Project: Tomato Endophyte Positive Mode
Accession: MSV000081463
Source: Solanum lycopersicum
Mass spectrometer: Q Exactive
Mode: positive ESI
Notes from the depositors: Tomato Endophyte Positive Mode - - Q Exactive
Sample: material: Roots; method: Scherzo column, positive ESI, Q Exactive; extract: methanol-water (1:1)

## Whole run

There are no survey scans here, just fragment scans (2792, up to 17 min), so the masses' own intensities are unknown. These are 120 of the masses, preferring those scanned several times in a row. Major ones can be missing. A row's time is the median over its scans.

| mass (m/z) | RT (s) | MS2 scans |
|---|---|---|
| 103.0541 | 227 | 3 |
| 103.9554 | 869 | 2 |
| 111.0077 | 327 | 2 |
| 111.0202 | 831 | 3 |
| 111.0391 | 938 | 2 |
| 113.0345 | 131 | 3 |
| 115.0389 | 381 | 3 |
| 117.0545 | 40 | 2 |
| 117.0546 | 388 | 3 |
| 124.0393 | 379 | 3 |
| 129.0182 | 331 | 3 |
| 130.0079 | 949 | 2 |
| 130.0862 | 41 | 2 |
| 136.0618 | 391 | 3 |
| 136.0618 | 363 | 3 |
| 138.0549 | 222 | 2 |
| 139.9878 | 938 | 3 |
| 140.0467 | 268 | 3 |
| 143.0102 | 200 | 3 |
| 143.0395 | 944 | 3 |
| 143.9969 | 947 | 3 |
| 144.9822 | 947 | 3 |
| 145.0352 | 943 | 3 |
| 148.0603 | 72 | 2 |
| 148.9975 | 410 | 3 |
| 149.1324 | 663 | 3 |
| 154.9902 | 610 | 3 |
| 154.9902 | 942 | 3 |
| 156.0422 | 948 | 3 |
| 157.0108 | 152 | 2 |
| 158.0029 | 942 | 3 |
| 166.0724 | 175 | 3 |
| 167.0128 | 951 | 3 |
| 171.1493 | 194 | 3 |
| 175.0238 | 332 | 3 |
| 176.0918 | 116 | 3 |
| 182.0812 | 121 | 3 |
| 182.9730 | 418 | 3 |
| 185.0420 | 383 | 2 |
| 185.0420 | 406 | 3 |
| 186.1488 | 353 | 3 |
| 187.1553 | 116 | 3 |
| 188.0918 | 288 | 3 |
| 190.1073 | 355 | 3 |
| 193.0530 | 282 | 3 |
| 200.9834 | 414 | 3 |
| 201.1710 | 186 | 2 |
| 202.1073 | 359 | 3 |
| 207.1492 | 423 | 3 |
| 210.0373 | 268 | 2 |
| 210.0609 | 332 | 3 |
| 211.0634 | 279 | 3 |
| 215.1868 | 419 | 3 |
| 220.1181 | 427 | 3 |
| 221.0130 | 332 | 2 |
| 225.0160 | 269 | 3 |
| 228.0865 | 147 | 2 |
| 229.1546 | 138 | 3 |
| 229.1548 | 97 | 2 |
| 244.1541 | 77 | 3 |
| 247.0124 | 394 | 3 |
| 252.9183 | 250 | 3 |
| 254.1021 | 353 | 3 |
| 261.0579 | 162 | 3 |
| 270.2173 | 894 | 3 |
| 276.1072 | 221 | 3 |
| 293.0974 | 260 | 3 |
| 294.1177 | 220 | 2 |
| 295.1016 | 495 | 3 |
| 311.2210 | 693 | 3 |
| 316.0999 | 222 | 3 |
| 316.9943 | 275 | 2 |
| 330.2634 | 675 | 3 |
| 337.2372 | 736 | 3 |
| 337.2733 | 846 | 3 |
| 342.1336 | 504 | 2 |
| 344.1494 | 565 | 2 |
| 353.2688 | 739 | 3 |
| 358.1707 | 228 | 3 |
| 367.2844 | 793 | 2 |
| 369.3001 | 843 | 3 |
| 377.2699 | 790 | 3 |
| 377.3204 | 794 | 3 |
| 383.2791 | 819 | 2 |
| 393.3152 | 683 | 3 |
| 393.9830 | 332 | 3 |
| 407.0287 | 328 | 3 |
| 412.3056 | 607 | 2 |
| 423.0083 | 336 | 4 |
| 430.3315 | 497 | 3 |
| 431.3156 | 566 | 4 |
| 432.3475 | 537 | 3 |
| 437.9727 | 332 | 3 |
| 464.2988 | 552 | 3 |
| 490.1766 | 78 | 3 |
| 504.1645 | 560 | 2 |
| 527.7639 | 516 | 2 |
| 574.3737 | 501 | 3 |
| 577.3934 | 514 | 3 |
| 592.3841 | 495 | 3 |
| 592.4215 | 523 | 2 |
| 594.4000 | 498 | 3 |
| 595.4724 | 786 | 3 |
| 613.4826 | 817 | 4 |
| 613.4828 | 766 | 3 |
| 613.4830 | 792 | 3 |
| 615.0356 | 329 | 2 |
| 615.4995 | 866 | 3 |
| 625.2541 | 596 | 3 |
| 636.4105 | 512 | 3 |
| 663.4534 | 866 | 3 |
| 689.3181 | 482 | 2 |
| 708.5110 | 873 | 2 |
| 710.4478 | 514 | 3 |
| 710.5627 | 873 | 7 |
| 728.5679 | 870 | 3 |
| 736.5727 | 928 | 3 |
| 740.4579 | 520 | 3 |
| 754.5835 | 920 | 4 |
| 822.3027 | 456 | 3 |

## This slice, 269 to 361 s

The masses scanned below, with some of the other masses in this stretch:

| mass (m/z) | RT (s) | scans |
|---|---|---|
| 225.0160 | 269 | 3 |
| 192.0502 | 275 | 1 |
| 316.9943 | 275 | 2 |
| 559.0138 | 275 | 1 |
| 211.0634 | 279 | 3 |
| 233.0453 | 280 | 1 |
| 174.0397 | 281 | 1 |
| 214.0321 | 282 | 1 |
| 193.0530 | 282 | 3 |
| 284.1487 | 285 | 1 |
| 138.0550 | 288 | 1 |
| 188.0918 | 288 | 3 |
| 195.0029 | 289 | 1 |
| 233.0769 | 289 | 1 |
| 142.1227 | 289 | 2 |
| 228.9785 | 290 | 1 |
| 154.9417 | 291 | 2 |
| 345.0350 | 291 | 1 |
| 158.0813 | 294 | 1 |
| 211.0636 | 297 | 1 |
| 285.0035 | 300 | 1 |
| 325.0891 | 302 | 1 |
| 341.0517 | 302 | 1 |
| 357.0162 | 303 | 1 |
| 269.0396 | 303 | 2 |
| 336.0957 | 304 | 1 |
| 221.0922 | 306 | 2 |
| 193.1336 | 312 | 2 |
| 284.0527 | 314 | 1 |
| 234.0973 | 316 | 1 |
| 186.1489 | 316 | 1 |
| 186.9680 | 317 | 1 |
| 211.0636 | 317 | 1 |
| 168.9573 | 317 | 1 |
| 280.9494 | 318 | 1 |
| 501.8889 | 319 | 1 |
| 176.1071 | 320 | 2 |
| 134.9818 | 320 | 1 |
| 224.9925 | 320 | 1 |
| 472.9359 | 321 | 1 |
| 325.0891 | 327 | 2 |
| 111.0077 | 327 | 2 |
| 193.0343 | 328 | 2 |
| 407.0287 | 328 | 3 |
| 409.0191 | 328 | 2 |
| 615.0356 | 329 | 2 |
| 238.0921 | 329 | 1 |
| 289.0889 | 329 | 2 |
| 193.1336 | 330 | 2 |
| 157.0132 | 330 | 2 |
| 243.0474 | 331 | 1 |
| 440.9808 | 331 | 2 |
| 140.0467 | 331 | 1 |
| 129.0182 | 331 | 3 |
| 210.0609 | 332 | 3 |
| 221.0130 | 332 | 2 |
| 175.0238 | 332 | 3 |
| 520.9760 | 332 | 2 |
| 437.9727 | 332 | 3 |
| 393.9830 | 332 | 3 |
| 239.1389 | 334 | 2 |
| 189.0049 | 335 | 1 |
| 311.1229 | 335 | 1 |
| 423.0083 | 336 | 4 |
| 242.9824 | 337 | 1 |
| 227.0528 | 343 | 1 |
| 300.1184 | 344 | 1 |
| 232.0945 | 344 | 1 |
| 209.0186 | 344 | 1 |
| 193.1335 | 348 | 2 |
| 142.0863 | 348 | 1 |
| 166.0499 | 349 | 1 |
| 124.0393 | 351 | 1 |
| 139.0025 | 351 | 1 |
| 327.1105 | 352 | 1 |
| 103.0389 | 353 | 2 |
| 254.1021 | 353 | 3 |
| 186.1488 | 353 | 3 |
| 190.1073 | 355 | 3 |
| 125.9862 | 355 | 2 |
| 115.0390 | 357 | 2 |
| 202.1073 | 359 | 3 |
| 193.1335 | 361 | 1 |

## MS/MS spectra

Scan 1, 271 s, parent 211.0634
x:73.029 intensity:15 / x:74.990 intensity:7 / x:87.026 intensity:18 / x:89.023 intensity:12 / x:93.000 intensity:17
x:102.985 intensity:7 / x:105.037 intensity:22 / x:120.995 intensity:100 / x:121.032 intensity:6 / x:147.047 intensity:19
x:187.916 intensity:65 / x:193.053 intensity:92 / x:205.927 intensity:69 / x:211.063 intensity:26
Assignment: Fragments: 193.053 C7H13O4S+, 147.047 C6H11O2S+, 120.995 C3H5O3S+, 105.037 C4H9OS+. C7H15O5S+; most likely C7H14O5S as [M+H]+. No structure assigned. Confidence 0.90.

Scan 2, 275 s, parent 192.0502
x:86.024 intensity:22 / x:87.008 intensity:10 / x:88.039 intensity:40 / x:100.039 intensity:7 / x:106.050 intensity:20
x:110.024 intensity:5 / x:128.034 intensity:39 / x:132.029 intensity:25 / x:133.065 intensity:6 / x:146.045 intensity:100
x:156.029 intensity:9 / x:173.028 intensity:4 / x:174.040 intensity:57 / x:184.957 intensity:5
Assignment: C6H10NO6+; most likely C6H9NO6 as [M+H]+. No structure assigned. Confidence 0.98. Likely class: Carboxylic acids and derivatives.
Ranked candidates for C6H9NO6 [M+H]+:
  2-amino-3-(2-carboxyacetyl)oxypropanoic acid, NC(COC(=O)CC(=O)O)C(=O)O, p=23%
  O=C(O)CC(=O)NC(CO)C(=O)O (in silico), p=9%
  something else, p=68%

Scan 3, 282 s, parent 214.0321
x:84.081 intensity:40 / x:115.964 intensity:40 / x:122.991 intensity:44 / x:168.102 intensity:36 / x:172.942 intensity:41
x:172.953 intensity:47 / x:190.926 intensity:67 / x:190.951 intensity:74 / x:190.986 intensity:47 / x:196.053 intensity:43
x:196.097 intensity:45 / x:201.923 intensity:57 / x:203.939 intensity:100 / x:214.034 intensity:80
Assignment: Unknown.

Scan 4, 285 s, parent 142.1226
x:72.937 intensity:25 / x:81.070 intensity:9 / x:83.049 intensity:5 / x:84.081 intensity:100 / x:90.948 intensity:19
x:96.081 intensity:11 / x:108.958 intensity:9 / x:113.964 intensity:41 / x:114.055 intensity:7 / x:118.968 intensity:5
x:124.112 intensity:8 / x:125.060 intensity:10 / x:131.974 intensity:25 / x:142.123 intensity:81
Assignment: Precursor loses C2H6O to 96.081. C8H16NO+; most likely C8H15NO as [M+H]+. No structure assigned.

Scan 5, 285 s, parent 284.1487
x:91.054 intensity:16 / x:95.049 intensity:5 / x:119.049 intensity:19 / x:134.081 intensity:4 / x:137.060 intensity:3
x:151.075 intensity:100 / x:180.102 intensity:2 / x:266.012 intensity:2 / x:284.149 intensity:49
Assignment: Ion formula C14H22NO5+; adduct and structure open. Confidence 0.97. Likely class: Phenols.

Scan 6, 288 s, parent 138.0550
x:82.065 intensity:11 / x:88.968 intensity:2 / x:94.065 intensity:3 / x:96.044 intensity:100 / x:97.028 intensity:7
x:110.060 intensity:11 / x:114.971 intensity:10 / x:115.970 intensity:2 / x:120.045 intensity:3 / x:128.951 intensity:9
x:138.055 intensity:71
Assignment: Fragment formulas: 96.044 C5H6NO+, 82.065 C5H8N+. Ion formula C7H8NO2+; adduct and structure open. May be an in-source fragment. Confidence 0.99.

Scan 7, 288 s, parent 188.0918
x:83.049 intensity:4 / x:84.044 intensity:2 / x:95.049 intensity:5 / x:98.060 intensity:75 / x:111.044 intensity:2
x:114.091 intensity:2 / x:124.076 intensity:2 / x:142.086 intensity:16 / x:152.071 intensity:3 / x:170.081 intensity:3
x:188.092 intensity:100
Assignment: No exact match. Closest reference: Aminoadipate, NC(CCCC(=O)O)C(=O)O ([M+H]+ 162.0761), shifted by +26.0157 (+C2H2). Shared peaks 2, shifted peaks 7. That gives C8H13NO4 ([M+H]+). The link is tentative.

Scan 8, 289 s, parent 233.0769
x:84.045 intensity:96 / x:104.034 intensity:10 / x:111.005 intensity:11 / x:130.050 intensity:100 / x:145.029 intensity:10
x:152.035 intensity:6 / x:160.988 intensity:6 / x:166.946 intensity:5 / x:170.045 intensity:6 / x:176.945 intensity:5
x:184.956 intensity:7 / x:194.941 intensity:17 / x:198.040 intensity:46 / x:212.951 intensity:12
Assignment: Peaks explained: 198.040 C8H8NO5+, 130.050 C5H8NO3+, 104.034 C3H6NO3+, 84.045 C4H6NO+. C8H13N2O6+; most likely C8H12N2O6 as [M+H]+. No structure assigned. Confidence 0.99. Likely class: Carboxylic acids and derivatives.
Ranked candidates for C8H12N2O6 [M+H]+:
  5-amino-2-[(2-carboxyacetyl)amino]-5-oxopentanoic acid, NC(=O)CCC(NC(=O)CC(=O)O)C(=O)O (in silico), p=19%
  something else, p=81%

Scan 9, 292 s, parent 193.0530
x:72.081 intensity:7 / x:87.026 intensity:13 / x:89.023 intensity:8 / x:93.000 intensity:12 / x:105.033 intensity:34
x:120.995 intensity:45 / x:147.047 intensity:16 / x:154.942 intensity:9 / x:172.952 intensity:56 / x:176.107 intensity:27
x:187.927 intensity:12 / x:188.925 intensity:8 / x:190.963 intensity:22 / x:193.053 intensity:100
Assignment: This mass peaks at the same time as that of scan 1, and the two masses fit one molecule, C7H14O5S, as [M+H]+ there and [M+H-H2O]+ here. The ion is then C7H13O4S+.

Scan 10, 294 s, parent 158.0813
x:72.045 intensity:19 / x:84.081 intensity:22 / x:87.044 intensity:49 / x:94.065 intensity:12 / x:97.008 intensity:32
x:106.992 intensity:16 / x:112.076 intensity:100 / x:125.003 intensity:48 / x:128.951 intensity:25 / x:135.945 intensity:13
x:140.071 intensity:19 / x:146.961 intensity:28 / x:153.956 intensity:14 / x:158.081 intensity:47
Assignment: Precursor loses H2O to 140.071, CH2O2 to 112.076, CH2O2 + H2O to 94.065, C2H2O3 to 84.081. Ion formula C7H12NO3+; adduct and structure open. A better scan would help confirm this. Confidence 0.96.

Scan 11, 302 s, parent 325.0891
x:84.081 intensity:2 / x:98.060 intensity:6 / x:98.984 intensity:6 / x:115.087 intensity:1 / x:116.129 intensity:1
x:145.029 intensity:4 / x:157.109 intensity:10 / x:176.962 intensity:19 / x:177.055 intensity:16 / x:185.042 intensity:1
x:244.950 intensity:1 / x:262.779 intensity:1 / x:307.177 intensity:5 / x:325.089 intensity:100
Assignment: Fragments with one fitting formula: 115.087 C5H11N2O+, 98.060 C5H8NO+, 84.081 C5H10N+.

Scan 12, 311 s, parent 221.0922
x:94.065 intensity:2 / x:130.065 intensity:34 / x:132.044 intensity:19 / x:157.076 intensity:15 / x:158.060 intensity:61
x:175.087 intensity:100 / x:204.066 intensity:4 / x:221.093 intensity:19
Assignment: Assigned product ions: 175.087 C10H11N2O+, 158.060 C10H8NO+, 132.044 C8H6NO+, 130.065 C9H8N+. C11H13N2O3+; most likely C11H12N2O3 as [M+H]+. No structure assigned. Confidence 0.97.
Ranked candidates for C11H12N2O3 [M+H]+:
  Oxindolylalanine, NC(CC1C(=O)Nc2ccccc21)C(=O)O, p=59%
  O=C(O)C1CC2c3ccccc3NOC2N1, p=4%
  2-(3-amino-2-oxo-3,4-dihydro-1H-quinolin-4-yl)acetic acid, NC1C(=O)Nc2ccccc2C1CC(=O)O, p=4%
  O=C(O)C1CC2(O)c3ccccc3NC2N1, p=3%
  something else, p=30%

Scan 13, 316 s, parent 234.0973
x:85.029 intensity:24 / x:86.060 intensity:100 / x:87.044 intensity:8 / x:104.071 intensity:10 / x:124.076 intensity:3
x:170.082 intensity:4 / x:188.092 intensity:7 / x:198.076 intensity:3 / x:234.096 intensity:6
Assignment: C9H16NO6+; most likely C9H15NO6 as [M+H]+. No structure assigned. Confidence 0.99. Likely class: Carboxylic acids and derivatives.
Ranked candidates for C9H15NO6 [M+H]+:
  O=C(O)CCCNC(=O)CCC(O)C(=O)O (in silico), p=14%
  O=C(O)CCCNC(=O)C(O)CCC(=O)O (in silico), p=3%
  something else, p=83%

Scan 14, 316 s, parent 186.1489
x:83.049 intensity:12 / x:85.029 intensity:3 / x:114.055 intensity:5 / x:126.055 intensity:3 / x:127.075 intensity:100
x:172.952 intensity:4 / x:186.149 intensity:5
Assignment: C10H20NO2+; most likely C10H20NO2 as [M]+. No structure assigned. Confidence 0.95. Likely class: Organonitrogen compounds.
Ranked candidates for C10H20NO2 [M]+:
  Senecioylcholine, CC(C)=CC(=O)OCC[N+](C)(C)C, p=7%
  trimethyl-[2-(2-methylbut-2-enoyloxy)ethyl]azanium, CC=C(C)C(=O)OCC[N+](C)(C)C, p=6%
  something else, p=87%

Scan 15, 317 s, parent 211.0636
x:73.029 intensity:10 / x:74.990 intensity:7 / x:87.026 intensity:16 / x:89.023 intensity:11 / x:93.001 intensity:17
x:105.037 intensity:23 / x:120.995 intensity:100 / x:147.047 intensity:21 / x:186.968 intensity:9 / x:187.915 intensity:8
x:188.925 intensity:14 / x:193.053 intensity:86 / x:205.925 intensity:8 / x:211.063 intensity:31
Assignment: C7H15O5S+; most likely C7H14O5S as [M+H]+. No structure assigned. Confidence 0.90.

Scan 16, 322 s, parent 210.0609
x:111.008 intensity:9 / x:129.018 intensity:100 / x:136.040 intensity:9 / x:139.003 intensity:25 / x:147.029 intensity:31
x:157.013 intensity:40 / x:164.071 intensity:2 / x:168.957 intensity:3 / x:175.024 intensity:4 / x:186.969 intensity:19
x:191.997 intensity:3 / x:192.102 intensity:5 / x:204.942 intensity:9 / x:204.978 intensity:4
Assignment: Fragments: 157.013 C6H5O5+, 147.029 C5H7O5+, 129.018 C5H5O4+. [M+NH4]+ of C6H8O7: Citric acid, O=C(O)CC(O)(CC(=O)O)C(=O)O. Confidence 0.91. Likely class: Carboxylic acids and derivatives.
Ranked candidates for C6H8O7 [M+NH4]+:
  Citric acid, O=C(O)CC(O)(CC(=O)O)C(=O)O, p=91%
  something else, p=9%

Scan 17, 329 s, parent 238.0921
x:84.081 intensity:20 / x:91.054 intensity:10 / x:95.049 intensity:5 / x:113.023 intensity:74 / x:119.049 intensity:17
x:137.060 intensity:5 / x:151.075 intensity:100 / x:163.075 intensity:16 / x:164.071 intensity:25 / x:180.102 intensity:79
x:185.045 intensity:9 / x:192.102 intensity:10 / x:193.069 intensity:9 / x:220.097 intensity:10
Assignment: Ion formula C8H16NO7+; adduct and structure open. Another ion of the same compound would help confirm this. Much of the strong signal is not assigned to this ion.

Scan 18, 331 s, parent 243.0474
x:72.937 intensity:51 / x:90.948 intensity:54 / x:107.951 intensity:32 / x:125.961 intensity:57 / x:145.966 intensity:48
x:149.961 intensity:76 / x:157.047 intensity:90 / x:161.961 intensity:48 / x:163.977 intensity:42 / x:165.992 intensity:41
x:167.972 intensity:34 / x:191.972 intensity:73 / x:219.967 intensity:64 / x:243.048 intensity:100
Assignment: Precursor loses C3H2O3 to 157.047. C8H12NaO7+; most likely C8H12O7 as [M+Na]+. No structure assigned. Much of the strong signal is not assigned to this ion.

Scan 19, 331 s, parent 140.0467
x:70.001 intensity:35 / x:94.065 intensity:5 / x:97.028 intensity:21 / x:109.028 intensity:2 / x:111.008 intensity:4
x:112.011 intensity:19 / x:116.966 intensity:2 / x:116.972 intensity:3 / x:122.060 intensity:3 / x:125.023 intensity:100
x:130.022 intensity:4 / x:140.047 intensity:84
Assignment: Ion formula C3H11NO3P+; adduct and structure open. Confidence 1.00.

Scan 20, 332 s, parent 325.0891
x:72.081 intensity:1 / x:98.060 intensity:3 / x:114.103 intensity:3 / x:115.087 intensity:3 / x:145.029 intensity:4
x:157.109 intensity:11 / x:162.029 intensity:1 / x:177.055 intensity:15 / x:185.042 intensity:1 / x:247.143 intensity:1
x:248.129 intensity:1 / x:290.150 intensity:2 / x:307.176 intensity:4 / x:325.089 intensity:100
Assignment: Fragments with one fitting formula: 115.087 C5H11N2O+, 114.103 C5H12N3+, 98.060 C5H8NO+. Ranked ion formulas (unconfirmed): C11H13N6O6+, score 0.18.

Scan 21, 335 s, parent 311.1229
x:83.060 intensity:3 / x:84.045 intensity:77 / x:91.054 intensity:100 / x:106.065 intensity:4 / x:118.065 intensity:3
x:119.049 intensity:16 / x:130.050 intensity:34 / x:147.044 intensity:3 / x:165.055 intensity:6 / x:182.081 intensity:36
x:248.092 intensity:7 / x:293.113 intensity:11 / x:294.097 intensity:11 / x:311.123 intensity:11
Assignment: C14H19N2O6+; most likely C14H18N2O6 as [M+H]+. No structure assigned. Confidence 0.99. Likely class: Carboxylic acids and derivatives.

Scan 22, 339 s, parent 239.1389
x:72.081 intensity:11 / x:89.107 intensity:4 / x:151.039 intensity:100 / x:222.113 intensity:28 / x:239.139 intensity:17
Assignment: Peaks explained: 222.113 C12H16NO3+, 151.039 C8H7O3+, 72.081 C4H10N+. C12H19N2O3+; most likely C12H18N2O3 as [M+H]+. No structure assigned. Confidence 1.00.
Ranked candidates for C12H18N2O3 [M+H]+:
  COc1cc(C(=O)NCCCCN)ccc1O (in silico), p=21%
  something else, p=79%

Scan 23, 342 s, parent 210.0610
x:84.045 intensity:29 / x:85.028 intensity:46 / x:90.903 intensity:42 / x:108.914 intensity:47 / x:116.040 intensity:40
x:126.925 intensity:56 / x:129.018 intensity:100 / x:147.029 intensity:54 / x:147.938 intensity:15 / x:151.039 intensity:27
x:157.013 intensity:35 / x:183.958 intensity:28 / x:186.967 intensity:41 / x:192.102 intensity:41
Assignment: Ion formula C6H12NO7+; adduct and structure open. A better scan would help confirm this.

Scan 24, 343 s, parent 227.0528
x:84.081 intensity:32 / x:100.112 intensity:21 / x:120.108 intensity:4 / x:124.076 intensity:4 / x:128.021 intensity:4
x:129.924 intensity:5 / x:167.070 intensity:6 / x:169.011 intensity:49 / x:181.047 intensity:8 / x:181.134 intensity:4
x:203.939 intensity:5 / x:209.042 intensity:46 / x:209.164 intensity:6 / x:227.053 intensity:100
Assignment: Precursor loses H2O to 209.042, CH2O2 to 181.047.

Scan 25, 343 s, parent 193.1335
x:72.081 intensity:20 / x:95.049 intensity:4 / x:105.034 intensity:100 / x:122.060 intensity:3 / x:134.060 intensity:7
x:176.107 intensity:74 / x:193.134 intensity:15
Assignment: Precursor loses NH3 to 176.107. [M+H]+ of C11H16N2O; best candidate, uncertain: Aminobutyl benzamide, NCCCCNC(=O)c1ccccc1. Confidence 0.68. Likely class: Benzene and substituted derivatives.
Ranked candidates for C11H16N2O [M+H]+:
  Aminobutyl benzamide, NCCCCNC(=O)c1ccccc1, p=68%
  something else, p=32%

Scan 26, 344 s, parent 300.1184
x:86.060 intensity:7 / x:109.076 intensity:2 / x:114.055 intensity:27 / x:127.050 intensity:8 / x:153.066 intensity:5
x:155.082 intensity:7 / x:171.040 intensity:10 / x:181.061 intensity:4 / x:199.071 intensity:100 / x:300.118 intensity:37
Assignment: C12H18N3O6+; most likely C12H17N3O6 as [M+H]+. No structure assigned. Confidence 0.89. Likely class: Carboxylic acids and derivatives.

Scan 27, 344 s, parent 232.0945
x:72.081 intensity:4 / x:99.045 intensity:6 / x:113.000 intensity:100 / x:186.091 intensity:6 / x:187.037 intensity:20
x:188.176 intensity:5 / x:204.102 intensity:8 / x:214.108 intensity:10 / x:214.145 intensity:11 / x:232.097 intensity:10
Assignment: Precursor loses C2H7N to 187.037. Best ion formula, uncertain: C11H15NNaO3+. Another ion of the same compound would help confirm this. Confidence 0.80.

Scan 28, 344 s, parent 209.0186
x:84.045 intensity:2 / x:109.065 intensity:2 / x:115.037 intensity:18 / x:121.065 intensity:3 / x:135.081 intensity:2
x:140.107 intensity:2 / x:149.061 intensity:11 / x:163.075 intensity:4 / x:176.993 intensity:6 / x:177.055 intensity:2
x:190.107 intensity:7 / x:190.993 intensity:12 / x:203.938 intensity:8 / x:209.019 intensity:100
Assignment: Precursor loses CH4O to 176.993. Ion formula C4H11NaO6P+; adduct and structure open. A better scan would help confirm this.

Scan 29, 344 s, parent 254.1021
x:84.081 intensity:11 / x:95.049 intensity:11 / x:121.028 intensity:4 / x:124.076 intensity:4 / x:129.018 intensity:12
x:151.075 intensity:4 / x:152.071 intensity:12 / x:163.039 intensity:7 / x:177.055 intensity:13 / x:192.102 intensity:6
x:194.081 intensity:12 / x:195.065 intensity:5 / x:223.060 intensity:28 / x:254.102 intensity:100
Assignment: C12H16NO5+; most likely C12H15NO5 as [M+H]+. No structure assigned. Confidence 0.93.

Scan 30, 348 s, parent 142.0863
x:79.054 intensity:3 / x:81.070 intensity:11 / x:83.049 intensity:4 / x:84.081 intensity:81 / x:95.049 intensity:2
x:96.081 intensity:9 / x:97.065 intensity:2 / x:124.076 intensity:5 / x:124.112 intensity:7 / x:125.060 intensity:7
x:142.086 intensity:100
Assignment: Precursor loses CH2O2 to 96.081. Ion formula C7H12NO2+; adduct and structure open. A better scan would help confirm this. Confidence 0.97.

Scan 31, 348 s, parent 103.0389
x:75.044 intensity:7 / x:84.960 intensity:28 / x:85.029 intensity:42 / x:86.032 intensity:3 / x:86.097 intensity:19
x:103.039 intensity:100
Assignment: Precursor loses H2O to 85.029, CO to 75.044. Fragments with one fitting formula: 85.029 C4H5O2+, 75.044 C3H7O2+.

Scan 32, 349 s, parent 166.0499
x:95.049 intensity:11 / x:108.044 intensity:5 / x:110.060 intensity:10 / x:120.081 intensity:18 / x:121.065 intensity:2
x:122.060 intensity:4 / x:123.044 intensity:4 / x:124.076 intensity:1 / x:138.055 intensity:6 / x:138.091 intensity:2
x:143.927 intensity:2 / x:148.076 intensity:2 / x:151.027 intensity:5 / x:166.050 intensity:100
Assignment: Precursor loses CO to 138.055, HNCO to 123.044, CO2 to 122.060. C8H8NO3+; most likely C8H7NO3 as [M+H]+. No structure assigned. Confidence 0.87.
Ranked candidates for C8H7NO3 [M+H]+:
  Coixol, COc1ccc2nc(O)oc2c1, p=45%
  5-methoxy-3H-1,3-benzoxazol-2-one, COc1ccc2oc(=O)[nH]c2c1, p=11%
  something else, p=44%

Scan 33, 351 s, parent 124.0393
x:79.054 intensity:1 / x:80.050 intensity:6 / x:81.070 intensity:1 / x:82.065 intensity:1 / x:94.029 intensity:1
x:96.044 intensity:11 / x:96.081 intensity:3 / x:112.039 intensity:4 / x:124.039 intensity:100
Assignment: Precursor loses CO to 96.044, CO2 to 80.050. C6H6NO2+; most likely C6H5NO2 as [M+H]+. No structure assigned. Confidence 0.78.

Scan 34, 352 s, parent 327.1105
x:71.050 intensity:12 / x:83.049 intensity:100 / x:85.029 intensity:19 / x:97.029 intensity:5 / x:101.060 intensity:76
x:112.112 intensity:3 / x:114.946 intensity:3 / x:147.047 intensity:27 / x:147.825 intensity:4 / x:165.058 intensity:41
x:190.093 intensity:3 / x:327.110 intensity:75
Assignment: Precursor loses C6H10O5 to 165.058, C6H12O6 to 147.047. Fragments with one fitting formula: 101.060 C5H9O2+, 97.029 C5H5O2+, 85.029 C4H5O2+, 83.049 C5H7O+, 71.050 C4H7O+. Ranked ion formulas (unconfirmed): C12H23O8S+, score 0.19.

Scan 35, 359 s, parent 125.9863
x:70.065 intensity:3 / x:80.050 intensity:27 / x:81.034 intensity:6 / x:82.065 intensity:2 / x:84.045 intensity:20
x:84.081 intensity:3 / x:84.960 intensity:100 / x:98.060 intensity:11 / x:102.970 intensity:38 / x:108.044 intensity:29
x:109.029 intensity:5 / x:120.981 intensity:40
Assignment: Reads as calcium adduct ion (CaC3H4NO2+). Confidence 0.65.

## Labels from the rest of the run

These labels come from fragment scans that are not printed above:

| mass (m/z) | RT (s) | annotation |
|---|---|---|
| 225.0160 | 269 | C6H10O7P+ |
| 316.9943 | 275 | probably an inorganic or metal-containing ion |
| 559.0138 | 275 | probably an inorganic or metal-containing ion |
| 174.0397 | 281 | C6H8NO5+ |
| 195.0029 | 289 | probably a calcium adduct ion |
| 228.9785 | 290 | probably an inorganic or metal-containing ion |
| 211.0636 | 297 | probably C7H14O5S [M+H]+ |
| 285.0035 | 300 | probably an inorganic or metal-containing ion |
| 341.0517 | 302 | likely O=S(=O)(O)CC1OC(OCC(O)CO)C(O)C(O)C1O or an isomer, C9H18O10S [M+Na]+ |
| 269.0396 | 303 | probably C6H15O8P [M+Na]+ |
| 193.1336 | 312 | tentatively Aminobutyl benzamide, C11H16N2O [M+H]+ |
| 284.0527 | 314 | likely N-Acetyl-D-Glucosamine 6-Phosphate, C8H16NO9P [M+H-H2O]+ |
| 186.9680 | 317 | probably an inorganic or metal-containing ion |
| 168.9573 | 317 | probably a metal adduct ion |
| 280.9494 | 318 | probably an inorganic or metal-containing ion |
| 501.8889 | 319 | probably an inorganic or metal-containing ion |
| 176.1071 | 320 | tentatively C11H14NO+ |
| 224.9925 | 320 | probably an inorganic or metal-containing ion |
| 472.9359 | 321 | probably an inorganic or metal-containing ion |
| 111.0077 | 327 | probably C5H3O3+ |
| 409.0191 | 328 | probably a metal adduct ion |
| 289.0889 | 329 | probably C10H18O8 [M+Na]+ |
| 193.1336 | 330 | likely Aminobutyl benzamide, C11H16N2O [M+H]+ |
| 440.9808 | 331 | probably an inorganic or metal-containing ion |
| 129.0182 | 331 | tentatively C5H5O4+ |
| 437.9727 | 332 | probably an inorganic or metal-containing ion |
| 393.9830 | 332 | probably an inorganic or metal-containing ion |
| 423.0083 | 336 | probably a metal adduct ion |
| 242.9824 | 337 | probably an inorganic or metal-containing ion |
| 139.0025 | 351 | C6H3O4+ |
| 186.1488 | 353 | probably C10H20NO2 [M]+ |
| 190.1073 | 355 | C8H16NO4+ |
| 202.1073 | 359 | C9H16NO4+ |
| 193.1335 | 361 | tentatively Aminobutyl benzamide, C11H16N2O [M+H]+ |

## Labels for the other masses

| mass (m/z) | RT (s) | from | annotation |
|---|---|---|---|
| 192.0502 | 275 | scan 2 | probably C6H9NO6 [M+H]+ |
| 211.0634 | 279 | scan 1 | probably C7H14O5S [M+H]+ |
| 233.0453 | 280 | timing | probably [M+Na]+ of the molecule that gives 211.0634 (C7H14O5S) |
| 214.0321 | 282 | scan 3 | no label |
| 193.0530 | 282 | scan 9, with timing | probably [M+H-H2O]+ of the molecule that gives 211.0634 (C7H14O5S) |
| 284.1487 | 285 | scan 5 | C14H22NO5+ |
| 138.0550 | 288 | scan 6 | C7H8NO2+ |
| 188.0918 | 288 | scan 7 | probably C8H13NO4 [M+H]+ |
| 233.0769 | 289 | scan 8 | probably C8H12N2O6 [M+H]+ |
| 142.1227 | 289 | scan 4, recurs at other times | probably C8H15NO [M+H]+ (perhaps background, or a peak's tail) |
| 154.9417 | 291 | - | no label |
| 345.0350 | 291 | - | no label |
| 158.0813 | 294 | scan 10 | probably C7H12NO3+ |
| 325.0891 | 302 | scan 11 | no label |
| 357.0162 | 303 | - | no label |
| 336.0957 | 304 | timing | probably [M+NH4]+ of the molecule that gives 341.0517 (likely O=S(=O)(O)CC1OC(OCC(O)CO)C(O)C(O)C1O or an isomer) |
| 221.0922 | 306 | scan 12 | probably C11H12N2O3 [M+H]+ |
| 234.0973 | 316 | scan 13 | probably C9H15NO6 [M+H]+ |
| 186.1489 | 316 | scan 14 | probably C10H20NO2 [M]+ |
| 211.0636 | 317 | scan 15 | probably C7H14O5S [M+H]+ |
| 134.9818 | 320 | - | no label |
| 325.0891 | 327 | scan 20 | no label |
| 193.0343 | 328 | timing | probably [M+H]+ of the molecule that gives 210.0609 (Citric acid) |
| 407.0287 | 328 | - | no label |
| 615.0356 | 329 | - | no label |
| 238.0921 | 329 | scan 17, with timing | probably [M+NH4]+ of the molecule that gives 243.0474 (C8H12O7) |
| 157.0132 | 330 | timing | probably [M+H-2H2O]+ of the molecule that gives 210.0609 (Citric acid) |
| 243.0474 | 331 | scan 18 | probably C8H12O7 [M+Na]+ (the spectrum may be mixed) |
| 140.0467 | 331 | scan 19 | C3H11NO3P+ |
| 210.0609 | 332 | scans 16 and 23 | Citric acid, C6H8O7 [M+NH4]+ |
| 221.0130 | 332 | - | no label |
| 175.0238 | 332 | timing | probably [M+H-H2O]+ of the molecule that gives 210.0609 (Citric acid) |
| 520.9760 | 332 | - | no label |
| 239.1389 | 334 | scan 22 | probably C12H18N2O3 [M+H]+ |
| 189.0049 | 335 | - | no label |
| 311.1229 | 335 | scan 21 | probably C14H18N2O6 [M+H]+ |
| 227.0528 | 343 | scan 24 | no label |
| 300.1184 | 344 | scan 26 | probably C12H17N3O6 [M+H]+ |
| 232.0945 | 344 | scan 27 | tentatively C11H15NNaO3+ |
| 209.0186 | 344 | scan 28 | probably C4H11NaO6P+ |
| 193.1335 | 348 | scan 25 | tentatively Aminobutyl benzamide, C11H16N2O [M+H]+ |
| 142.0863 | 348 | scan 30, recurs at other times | probably C7H12NO2+ (perhaps background, or a peak's tail) |
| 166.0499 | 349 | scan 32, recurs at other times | probably C8H7NO3 [M+H]+ (perhaps background, or a peak's tail) |
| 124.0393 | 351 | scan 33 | probably C6H5NO2 [M+H]+ |
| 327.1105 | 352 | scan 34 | no label |
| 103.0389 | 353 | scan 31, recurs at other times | no label (perhaps background, or a peak's tail) |
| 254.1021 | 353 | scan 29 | probably C12H15NO5 [M+H]+ |
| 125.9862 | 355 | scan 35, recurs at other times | probably a calcium adduct ion (perhaps background, or a peak's tail) |
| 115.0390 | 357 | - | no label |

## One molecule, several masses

- At 279 s, 3 masses probably come from one molecule, C7H14O5S: 211.0634 [M+H]+, 233.0453 [M+Na]+ and 193.0530 [M+H-H2O]+.
- At 302 s, 2 masses probably come from one molecule, likely O=S(=O)(O)CC1OC(OCC(O)CO)C(O)C(O)C1O or an isomer (C9H18O10S): 341.0517 [M+Na]+ and 336.0957 [M+NH4]+.
- At 331 s, 2 masses probably come from one molecule, C8H12O7: 243.0474 [M+Na]+ and 238.0921 [M+NH4]+.
- At 332 s, 4 masses probably come from one molecule, Citric acid (C6H8O7): 210.0609 [M+NH4]+, 193.0343 [M+H]+, 175.0238 [M+H-H2O]+ and 157.0132 [M+H-2H2O]+.